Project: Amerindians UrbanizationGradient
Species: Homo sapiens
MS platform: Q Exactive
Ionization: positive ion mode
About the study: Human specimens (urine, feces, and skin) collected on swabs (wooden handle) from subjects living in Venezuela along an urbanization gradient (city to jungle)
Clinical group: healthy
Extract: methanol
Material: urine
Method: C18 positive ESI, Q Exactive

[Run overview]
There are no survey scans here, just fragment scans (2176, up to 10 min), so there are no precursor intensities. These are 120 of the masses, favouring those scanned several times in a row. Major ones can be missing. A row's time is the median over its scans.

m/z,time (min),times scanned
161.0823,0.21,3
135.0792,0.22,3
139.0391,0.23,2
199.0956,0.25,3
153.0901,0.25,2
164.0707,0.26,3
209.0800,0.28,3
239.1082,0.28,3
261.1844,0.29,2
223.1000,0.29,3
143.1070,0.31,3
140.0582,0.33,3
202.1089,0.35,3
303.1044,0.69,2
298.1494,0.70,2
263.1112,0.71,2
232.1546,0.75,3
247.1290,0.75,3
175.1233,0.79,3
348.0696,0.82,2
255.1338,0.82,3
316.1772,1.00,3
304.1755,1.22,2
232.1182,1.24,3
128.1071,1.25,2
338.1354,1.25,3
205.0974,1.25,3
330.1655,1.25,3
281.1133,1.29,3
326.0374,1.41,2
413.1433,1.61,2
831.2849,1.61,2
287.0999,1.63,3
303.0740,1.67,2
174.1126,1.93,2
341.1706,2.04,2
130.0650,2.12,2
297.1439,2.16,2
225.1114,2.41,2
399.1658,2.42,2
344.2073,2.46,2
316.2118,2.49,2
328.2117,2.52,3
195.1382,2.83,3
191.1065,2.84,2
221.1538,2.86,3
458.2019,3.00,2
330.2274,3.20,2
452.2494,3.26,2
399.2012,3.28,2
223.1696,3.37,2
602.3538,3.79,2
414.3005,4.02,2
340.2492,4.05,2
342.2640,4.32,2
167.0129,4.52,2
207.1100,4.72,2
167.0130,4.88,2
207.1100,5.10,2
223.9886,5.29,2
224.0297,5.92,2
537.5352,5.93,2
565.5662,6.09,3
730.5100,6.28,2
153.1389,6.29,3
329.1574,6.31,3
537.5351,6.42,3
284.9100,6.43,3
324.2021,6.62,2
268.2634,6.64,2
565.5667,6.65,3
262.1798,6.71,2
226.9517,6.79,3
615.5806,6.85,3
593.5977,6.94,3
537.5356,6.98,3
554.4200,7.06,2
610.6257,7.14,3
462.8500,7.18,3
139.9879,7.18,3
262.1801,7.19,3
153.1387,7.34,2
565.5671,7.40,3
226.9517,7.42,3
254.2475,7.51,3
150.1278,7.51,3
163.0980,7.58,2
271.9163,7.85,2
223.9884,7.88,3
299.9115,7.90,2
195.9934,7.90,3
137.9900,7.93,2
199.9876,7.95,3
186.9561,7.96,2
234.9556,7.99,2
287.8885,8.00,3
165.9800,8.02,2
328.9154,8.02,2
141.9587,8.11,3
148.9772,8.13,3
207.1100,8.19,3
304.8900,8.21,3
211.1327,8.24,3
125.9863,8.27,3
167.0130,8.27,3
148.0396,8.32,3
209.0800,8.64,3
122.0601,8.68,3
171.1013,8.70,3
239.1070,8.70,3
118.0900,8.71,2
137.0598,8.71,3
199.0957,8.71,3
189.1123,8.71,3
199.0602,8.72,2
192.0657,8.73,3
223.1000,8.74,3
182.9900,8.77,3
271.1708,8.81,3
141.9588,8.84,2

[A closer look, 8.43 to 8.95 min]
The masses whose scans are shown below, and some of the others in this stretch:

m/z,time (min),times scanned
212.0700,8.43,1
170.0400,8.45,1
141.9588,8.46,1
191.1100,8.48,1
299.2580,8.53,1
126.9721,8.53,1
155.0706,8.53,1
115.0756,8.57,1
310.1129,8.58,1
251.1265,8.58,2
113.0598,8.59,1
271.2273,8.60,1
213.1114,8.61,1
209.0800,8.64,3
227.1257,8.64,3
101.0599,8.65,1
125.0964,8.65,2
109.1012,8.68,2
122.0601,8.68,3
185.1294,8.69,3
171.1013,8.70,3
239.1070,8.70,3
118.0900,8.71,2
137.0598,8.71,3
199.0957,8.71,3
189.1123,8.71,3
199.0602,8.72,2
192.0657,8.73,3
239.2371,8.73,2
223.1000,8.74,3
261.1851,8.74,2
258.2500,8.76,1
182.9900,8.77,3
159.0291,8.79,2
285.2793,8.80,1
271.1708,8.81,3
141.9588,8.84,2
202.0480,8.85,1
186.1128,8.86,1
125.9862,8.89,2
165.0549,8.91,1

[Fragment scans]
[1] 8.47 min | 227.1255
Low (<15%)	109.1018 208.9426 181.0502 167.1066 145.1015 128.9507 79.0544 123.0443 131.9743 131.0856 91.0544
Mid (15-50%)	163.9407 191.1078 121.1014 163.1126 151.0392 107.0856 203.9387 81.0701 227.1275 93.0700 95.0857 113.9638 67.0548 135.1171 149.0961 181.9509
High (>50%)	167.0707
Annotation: Tentative composition C10H20NaO4+. The call may need more than this one scan. Much of the strong signal is not assigned to this ion.

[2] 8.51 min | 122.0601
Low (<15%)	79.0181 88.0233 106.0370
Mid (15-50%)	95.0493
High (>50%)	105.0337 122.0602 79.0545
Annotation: The ion is C7H8NO+.
Peaks:
- 79.0181: C5H3O+ (loss of C2H5N)
- 79.0545: C6H7+ (loss of HNCO)
- 95.0493: C6H7O+ (loss of HCN)
- 105.0337: C7H5O+ (loss of NH3)
- 122.0602: C7H8NO+ precursor

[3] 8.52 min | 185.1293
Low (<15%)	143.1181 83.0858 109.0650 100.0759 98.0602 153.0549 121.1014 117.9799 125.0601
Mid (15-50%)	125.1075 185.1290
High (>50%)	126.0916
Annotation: Likely formula C9H16N2O2 ([M+H]+, ion C9H17N2O2+).
Chance of each structure for C9H16N2O2 [M+H]+:
- N-[3-(2-oxopyrrolidin-1-yl)propyl]acetamide, CC(=O)NCCCN1CCCC1=O 0.24
- something else 0.76
Peaks:
- 83.0858: C6H11+
- 98.0602: C5H8NO+ (loss of C4H9NO)
- 100.0759: C5H10NO+ (loss of C4H7NO)
- 109.0650: C7H9O+ (loss of C2H8N2O)
- 125.0601: C7H9O2+ (loss of C2H8N2)
- 125.1075: C7H13N2+ (loss of C2H4O2)
- 126.0916: C7H12NO+ (loss of C2H5NO)
- 143.1181: C7H15N2O+ (loss of C2H2O)
- 185.1290: C9H17N2O2+ precursor

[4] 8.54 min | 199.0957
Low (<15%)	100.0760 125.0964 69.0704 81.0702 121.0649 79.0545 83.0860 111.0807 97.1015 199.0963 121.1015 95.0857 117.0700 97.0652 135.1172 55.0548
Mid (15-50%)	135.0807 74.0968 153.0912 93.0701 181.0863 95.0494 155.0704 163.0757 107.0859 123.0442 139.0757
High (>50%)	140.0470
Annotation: Likely formula C10H14O4 ([M+H]+, ion C10H15O4+).
Peaks:
- 55.0548: C4H7+
- 69.0704: C5H9+
- 79.0545: C6H7+
- 81.0702: C6H9+
- 83.0860: C6H11+
- 93.0701: C7H9+
- 95.0494: C6H7O+
- 95.0857: C7H11+
- 97.0652: C6H9O+
- 97.1015: C7H13+
- 107.0859: C8H11+ (loss of C2H4O4)
- 111.0807: C7H11O+ (loss of C3H4O3)
- 117.0700: C9H9+
- 121.0649: C8H9O+ (loss of C2H6O3)
- 121.1015: C9H13+ (loss of CH2O4)
- 123.0442: C7H7O2+ (loss of C3H8O2)
- 125.0964: C8H13O+ (loss of C2H2O3)
- 135.0807: C9H11O+ (loss of CH2O2 + H2O)
- 139.0757: C8H11O2+ (loss of C2H4O2)
- 140.0470: C7H8O3+•
- 153.0912: C9H13O2+ (loss of CH2O2)
- 155.0704: C8H11O3+ (loss of C2H4O)
- 163.0757: C10H11O2+ (loss of 2 H2O)
- 181.0863: C10H13O3+ (loss of H2O)
- 199.0963: C10H15O4+ precursor

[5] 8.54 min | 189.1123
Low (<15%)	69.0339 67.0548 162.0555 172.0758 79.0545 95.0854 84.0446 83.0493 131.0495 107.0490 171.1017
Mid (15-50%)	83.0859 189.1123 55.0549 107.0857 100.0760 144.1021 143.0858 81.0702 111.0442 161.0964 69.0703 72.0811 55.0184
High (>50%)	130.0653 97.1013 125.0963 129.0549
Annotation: Likely formula C9H16O4 ([M+H]+, ion C9H17O4+).
Peaks:
- 55.0184: C3H3O+
- 55.0549: C4H7+
- 67.0548: C5H7+
- 69.0339: C4H5O+
- 69.0703: C5H9+
- 79.0545: C6H7+
- 81.0702: C6H9+
- 83.0493: C5H7O+
- 83.0859: C6H11+
- 95.0854: C7H11+ (loss of C2H6O4)
- 97.1013: C7H13+ (loss of C2H4O4)
- 107.0490: C7H7O+
- 107.0857: C8H11+
- 111.0442: C6H7O2+
- 125.0963: C8H13O+ (loss of CH2O2 + H2O)
- 129.0549: C6H9O3+ (loss of C3H8O)
- 171.1017: C9H15O3+ (loss of H2O)
- 189.1123: C9H17O4+ precursor

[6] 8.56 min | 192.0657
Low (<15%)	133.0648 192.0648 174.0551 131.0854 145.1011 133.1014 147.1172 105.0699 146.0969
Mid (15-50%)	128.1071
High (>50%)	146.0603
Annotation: Likely formula C10H9NO3 ([M+H]+, ion C10H10NO3+).
Chance of each structure for C10H9NO3 [M+H]+:
- 5-hydroxyindole-3-acetic acid, O=C(O)Cc1c[nH]c2ccc(O)cc12 0.11
- (2-oxo-2,3-dihydro-1H-indol-3-yl)acetic acid, O=C(O)CC1C(O)=Nc2ccccc21 0.04
- something else 0.85
Peaks:
- 105.0699: C8H9+ (loss of C2HNO3)
- 133.0648: C9H9O+ (loss of CHNO2)
- 146.0603: C9H8NO+ (loss of CH2O2)
- 174.0551: C10H8NO2+ (loss of H2O)
- 192.0648: C10H10NO3+ precursor

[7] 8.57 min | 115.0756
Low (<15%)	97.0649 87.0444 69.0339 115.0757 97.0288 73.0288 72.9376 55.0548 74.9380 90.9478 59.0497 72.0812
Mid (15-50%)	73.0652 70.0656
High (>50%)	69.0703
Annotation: Mass differences fit H2O to 97.0649, C2H4 to 87.0444, C2H2O to 73.0652, CH2O2 to 69.0703. Low-mass fragments fit 97.0649 C6H9O+, 87.0444 C4H7O2+, 73.0652 C4H9O+, 73.0288 C3H5O2+, 70.0656 C4H8N+, 69.0703 C5H9+, 69.0339 C4H5O+, 59.0497 C3H7O+, 55.0548 C4H7+.

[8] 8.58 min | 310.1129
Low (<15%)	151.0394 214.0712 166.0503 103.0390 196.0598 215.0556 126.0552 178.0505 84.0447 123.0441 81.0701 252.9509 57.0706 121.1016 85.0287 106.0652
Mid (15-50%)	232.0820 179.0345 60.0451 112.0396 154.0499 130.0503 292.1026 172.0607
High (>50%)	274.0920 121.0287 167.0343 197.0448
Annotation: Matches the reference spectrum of N-acetylneuraminate. Formula C11H19NO9, ion [M+H]+, structure CC(O)=NC1C(O)CC(O)(C(=O)O)OC1C(O)C(O)CO. Could also be Aceneuramic acid (CC(=O)NC(C(O)CC(=O)C(=O)O)C(O)C(O)C(O)CO).
Peaks:
- 60.0451: C2H6NO+
- 84.0447: C4H6NO+
- 85.0287: C4H5O2+
- 103.0390: C4H7O3+
- 106.0652: C7H8N+
- 112.0396: C5H6NO2+
- 121.0287: C7H5O2+
- 123.0441: C7H7O2+
- 126.0552: C6H8NO2+
- 130.0503: C5H8NO3+
- 151.0394: C8H7O3+
- 154.0499: C7H8NO3+
- 166.0503: C8H8NO3+
- 167.0343: C8H7O4+
- 172.0607: C7H10NO4+
- 178.0505: C9H8NO3+
- 179.0345: C9H7O4+
- 196.0598: C9H10NO4+
- 197.0448: C9H9O5+
- 214.0712: C9H12NO5+
- 215.0556: C9H11O6+
- 232.0820: C9H14NO6+ (loss of C2H6O3)
- 274.0920: C11H16NO7+ (loss of 2 H2O)
- 292.1026: C11H18NO8+ (loss of H2O)

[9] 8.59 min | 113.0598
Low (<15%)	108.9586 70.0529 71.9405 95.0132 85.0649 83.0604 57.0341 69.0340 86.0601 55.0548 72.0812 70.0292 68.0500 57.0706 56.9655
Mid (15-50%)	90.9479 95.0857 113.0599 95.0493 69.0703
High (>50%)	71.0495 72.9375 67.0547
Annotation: Likely formula C6H8O2 ([M+H]+, ion C6H9O2+).

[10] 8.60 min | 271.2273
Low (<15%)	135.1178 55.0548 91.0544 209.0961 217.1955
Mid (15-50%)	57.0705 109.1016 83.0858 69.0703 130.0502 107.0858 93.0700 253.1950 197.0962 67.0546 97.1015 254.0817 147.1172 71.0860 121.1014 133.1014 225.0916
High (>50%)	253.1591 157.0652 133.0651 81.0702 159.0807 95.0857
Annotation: The ion is C16H31O3+. This scan alone may not settle the call.
Peaks:
- 55.0548: C4H7+
- 57.0705: C4H9+
- 67.0546: C5H7+
- 69.0703: C5H9+
- 71.0860: C5H11+
- 81.0702: C6H9+
- 83.0858: C6H11+
- 91.0544: C7H7+
- 93.0700: C7H9+
- 95.0857: C7H11+
- 97.1015: C7H13+
- 107.0858: C8H11+
- 109.1016: C8H13+
- 121.1014: C9H13+
- 133.1014: C10H13+
- 135.1178: C10H15+
- 147.1172: C11H15+
- 217.1955: C16H25+ (loss of 3 H2O)

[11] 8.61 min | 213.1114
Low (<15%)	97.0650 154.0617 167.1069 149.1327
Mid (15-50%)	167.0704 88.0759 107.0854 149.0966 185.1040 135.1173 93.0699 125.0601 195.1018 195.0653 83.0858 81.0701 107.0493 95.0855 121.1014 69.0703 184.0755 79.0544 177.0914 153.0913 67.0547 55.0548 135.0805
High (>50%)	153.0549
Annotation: Likely formula C11H16O4 ([M+H]+, ion C11H17O4+).
Peaks:
- 55.0548: C4H7+
- 67.0547: C5H7+
- 69.0703: C5H9+
- 79.0544: C6H7+
- 81.0701: C6H9+
- 83.0858: C6H11+
- 93.0699: C7H9+
- 95.0855: C7H11+
- 97.0650: C6H9O+
- 107.0493: C7H7O+
- 107.0854: C8H11+
- 121.1014: C9H13+ (loss of C2H4O4)
- 125.0601: C7H9O2+ (loss of C4H8O2)
- 135.0805: C9H11O+ (loss of C2H6O3)
- 135.1173: C10H15+ (loss of CH2O4)
- 149.0966: C10H13O+ (loss of CH2O2 + H2O)
- 153.0549: C8H9O3+ (loss of C3H8O)
- 153.0913: C9H13O2+ (loss of C2H4O2)
- 154.0617: C8H10O3+•
- 167.0704: C9H11O3+ (loss of C2H6O)
- 167.1069: C10H15O2+ (loss of CH2O2)
- 177.0914: C11H13O2+ (loss of 2 H2O)
- 195.1018: C11H15O3+ (loss of H2O)

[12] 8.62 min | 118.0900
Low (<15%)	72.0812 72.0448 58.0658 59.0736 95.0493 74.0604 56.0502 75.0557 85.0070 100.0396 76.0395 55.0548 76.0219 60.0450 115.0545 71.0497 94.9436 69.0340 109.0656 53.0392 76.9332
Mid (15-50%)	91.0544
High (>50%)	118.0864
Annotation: Unassigned.

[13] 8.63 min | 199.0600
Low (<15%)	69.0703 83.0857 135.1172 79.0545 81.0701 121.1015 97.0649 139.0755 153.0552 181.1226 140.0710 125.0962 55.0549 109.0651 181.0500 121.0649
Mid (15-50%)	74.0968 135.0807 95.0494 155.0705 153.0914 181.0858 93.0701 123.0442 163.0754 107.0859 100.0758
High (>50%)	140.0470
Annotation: Likely formula C9H10O5 ([M+H]+, ion C9H11O5+).
Chance of each structure for C9H10O5 [M+H]+:
- Syringic acid, COc1cc(C(=O)O)cc(OC)c1O 0.23
- 3-Hydroxy-4,5-dimethoxybenzoic acid, COc1cc(C(=O)O)cc(O)c1OC 0.16
- something else 0.61
Peaks:
- 55.0549: C4H7+
- 69.0703: C5H9+
- 79.0545: C6H7+
- 81.0701: C6H9+
- 83.0857: C6H11+
- 93.0701: C7H9+
- 95.0494: C6H7O+
- 97.0649: C6H9O+
- 109.0651: C7H9O+ (loss of C2H2O4)
- 121.0649: C8H9O+ (loss of CH2O4)
- 123.0442: C7H7O2+ (loss of C2H4O3)
- 140.0470: C7H8O3+•
- 153.0552: C8H9O3+ (loss of CH2O2)
- 155.0705: C8H11O3+ (loss of CO2)
- 181.0500: C9H9O4+ (loss of H2O)

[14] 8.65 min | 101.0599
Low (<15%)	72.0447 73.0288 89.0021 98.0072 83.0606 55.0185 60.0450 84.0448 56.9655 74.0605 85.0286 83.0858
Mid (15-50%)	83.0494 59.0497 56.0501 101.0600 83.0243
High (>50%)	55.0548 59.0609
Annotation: Likely formula C5H8O2 ([M+H]+, ion C5H9O2+).
Chance of each structure for C5H8O2 [M+H]+:
- 5-valerolactone, O=C1CCCCO1 0.25
- pent-2-enoic acid, CCC=CC(=O)O 0.11
- 4-ethyloxetan-2-one, CCC1CC(=O)O1 0.03
- Cyclobutanecarboxylic acid, O=C(O)C1CCC1 0.03
- something else 0.58
Peaks:
- 55.0185: C3H3O+ (loss of C2H6O)
- 55.0548: C4H7+ (loss of CH2O2)
- 59.0497: C3H7O+ (loss of C2H2O)
- 73.0288: C3H5O2+ (loss of C2H4)
- 83.0494: C5H7O+ (loss of H2O)
- 85.0286: C4H5O2+ (loss of CH4)
- 101.0600: C5H9O2+ precursor

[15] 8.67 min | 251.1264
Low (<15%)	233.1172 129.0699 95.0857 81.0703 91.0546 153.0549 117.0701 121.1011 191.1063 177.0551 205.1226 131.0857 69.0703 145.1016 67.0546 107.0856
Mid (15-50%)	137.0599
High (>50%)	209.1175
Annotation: Tentative composition C14H19O4+. This scan alone may not settle the call.
Peaks:
- 67.0546: C5H7+
- 69.0703: C5H9+
- 81.0703: C6H9+
- 91.0546: C7H7+
- 95.0857: C7H11+
- 107.0856: C8H11+
- 117.0701: C9H9+
- 121.1011: C9H13+
- 129.0699: C10H9+
- 131.0857: C10H11+
- 137.0599: C8H9O2+
- 145.1016: C11H13+
- 153.0549: C8H9O3+ (loss of C6H10O)
- 177.0551: C10H9O3+ (loss of C4H10O)
- 191.1063: C12H15O2+ (loss of C2H4O2)
- 205.1226: C13H17O2+ (loss of CH2O2)
- 209.1175: C12H17O3+ (loss of C2H2O)
- 233.1172: C14H17O3+ (loss of H2O)

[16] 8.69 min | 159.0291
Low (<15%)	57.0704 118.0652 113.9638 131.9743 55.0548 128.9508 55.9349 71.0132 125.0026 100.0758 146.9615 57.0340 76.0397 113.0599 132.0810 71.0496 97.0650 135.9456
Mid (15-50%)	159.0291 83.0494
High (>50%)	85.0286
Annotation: Tentative composition C6H7O5+. Possibly formed in the source.
Peaks:
- 57.0340: C3H5O+
- 71.0132: C3H3O2+ (loss of C3H4O3)
- 71.0496: C4H7O+ (loss of C2O4)
- 85.0286: C4H5O2+ (loss of C2H2O3)
- 159.0291: C6H7O5+ precursor

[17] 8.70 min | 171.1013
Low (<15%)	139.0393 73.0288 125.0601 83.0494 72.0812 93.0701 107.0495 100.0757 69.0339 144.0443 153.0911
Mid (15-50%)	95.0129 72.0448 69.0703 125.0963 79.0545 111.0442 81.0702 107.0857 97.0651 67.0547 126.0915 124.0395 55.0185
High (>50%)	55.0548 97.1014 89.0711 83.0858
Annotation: Elutes with scan 5, and together they fit one molecule, C9H16O4, as [M+H]+ there and [M+H-H2O]+ here. That would make the ion C9H15O3+.
Chance of each structure:
- Azelaic acid, O=C(O)CCCCCCCC(=O)O as [M+H-H2O]+ 0.23
- 3-pentan-3-yloxolane-2,5-dione, CCC(CC)C1CC(=O)OC1=O as [M+H]+ 0.04
- something else 0.73
Peaks:
- 55.0185: C3H3O+
- 55.0548: C4H7+
- 67.0547: C5H7+
- 69.0339: C4H5O+
- 69.0703: C5H9+
- 73.0288: C3H5O2+ (loss of C6H10O)
- 79.0545: C6H7+ (loss of C3H8O3)
- 81.0702: C6H9+ (loss of C3H6O3)
- 83.0494: C5H7O+ (loss of C4H8O2)
- 83.0858: C6H11+ (loss of C3H4O3)
- 93.0701: C7H9+ (loss of C2H6O3)
- 97.0651: C6H9O+ (loss of C3H6O2)
- 97.1014: C7H13+ (loss of C2H2O3)
- 107.0495: C7H7O+
- 107.0857: C8H11+ (loss of CH2O2 + H2O)
- 111.0442: C6H7O2+ (loss of C3H8O)
- 125.0601: C7H9O2+ (loss of C2H6O)
- 125.0963: C8H13O+ (loss of CH2O2)
- 153.0911: C9H13O2+ (loss of H2O)

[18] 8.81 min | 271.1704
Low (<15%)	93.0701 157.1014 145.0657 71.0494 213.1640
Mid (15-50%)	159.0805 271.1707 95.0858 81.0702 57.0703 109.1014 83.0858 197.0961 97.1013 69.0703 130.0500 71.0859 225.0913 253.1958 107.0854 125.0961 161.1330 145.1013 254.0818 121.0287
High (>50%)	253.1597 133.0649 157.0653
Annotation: [M+H]+ of C18H22O2; a weak lead is Estrone, CC12CCC3c4ccc(O)cc4CCC3C1CCC2=O or something close to it.
Chance of each structure for C18H22O2 [M+H]+:
- Estrone, CC12CCC3c4ccc(O)cc4CCC3C1CCC2=O 0.39
- something else 0.61
Peaks:
- 57.0703: C4H9+
- 69.0703: C5H9+
- 71.0494: C4H7O+
- 71.0859: C5H11+
- 81.0702: C6H9+
- 83.0858: C6H11+
- 93.0701: C7H9+
- 95.0858: C7H11+
- 97.1013: C7H13+
- 107.0854: C8H11+
- 109.1014: C8H13+
- 121.0287: C7H5O2+
- 125.0961: C8H13O+
- 133.0649: C9H9O+
- 145.0657: C10H9O+
- 145.1013: C11H13+
- 157.0653: C11H9O+
- 157.1014: C12H13+
- 159.0805: C11H11O+
- 161.1330: C12H17+
- 197.0961: C14H13O+ (loss of C4H10O)
- 213.1640: C16H21+ (loss of C2H2O2)
- 253.1597: C18H21O+ (loss of H2O)
- 271.1707: C18H23O2+ precursor

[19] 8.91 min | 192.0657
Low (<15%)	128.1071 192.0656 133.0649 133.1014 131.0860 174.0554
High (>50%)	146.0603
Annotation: Likely formula C10H9NO3 ([M+H]+, ion C10H10NO3+).
Chance of each structure for C10H9NO3 [M+H]+:
- 5-hydroxyindole-3-acetic acid, O=C(O)Cc1c[nH]c2ccc(O)cc12 0.11
- (2-oxo-2,3-dihydro-1H-indol-3-yl)acetic acid, O=C(O)CC1C(O)=Nc2ccccc21 0.04
- something else 0.85
Peaks:
- 133.0649: C9H9O+ (loss of CHNO2)
- 146.0603: C9H8NO+ (loss of CH2O2)
- 174.0554: C10H8NO2+ (loss of H2O)
- 192.0656: C10H10NO3+ precursor

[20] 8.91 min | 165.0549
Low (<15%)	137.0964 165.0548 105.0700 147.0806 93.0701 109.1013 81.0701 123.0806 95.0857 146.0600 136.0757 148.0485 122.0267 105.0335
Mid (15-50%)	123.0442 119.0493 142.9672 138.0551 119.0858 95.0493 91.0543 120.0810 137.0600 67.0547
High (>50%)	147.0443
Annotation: Mass differences fit H2O to 147.0443, C2H2O to 123.0442, CH2O2 to 119.0493, C2H2O3 to 91.0543. Formula candidates: C9H9O3+ 0.95. Top candidate: [M+H]+ of C9H8O3. If C9H9O3+: fragments: 147.0443 C9H7O2+, 137.0600 C8H9O2+, 123.0442 C7H7O2+, 119.0493 C8H7O+, 105.0335 C7H5O+, 95.0493 C6H7O+, 93.0701 C7H9+, 91.0543 C7H7+, 81.0701 C6H9+, 67.0547 C5H7+. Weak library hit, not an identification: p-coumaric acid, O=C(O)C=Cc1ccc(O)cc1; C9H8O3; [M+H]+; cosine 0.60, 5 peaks.

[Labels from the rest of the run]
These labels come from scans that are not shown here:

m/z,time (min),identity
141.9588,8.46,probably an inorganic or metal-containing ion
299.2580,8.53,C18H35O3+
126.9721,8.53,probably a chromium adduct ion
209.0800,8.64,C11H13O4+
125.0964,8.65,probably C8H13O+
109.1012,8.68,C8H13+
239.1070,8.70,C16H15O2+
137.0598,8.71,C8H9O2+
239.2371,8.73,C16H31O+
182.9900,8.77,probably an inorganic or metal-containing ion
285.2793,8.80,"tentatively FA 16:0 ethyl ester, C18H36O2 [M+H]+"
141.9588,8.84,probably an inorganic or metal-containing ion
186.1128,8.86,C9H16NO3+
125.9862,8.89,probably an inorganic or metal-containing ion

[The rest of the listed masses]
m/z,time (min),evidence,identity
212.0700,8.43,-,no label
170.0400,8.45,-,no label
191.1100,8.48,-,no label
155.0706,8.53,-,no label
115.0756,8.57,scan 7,no label
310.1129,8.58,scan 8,"putatively N-acetylneuraminate or an isomer, C11H19NO9 [M+H]+"
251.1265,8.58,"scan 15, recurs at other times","tentatively C14H19O4+ (perhaps background, or a peak's tail)"
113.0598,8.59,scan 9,probably C6H8O2 [M+H]+
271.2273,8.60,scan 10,probably C16H31O3+
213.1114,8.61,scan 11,probably C11H16O4 [M+H]+
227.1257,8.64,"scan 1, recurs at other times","tentatively C10H20NaO4+ (the spectrum may be mixed) (perhaps background, or a peak's tail)"
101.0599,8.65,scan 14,probably C5H8O2 [M+H]+
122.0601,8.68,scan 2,C7H8NO+
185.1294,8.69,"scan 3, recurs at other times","probably C9H16N2O2 [M+H]+ (perhaps background, or a peak's tail)"
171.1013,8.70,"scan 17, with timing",probably [M+H-H2O]+ of the molecule that gives 189.1123 (C9H16O4)
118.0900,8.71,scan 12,no label
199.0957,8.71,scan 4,probably C10H14O4 [M+H]+
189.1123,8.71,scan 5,probably C9H16O4 [M+H]+
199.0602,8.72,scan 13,probably C9H10O5 [M+H]+
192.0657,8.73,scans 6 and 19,probably C10H9NO3 [M+H]+
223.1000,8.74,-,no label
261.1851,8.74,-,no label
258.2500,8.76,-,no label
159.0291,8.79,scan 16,tentatively C6H7O5+
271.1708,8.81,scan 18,"tentatively Estrone or an isomer, C18H22O2 [M+H]+"
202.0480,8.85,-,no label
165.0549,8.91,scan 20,no label

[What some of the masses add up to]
- At 8.71 min, 2 masses probably come from one molecule, C9H16O4: 189.1123 [M+H]+ and 171.1013 [M+H-H2O]+.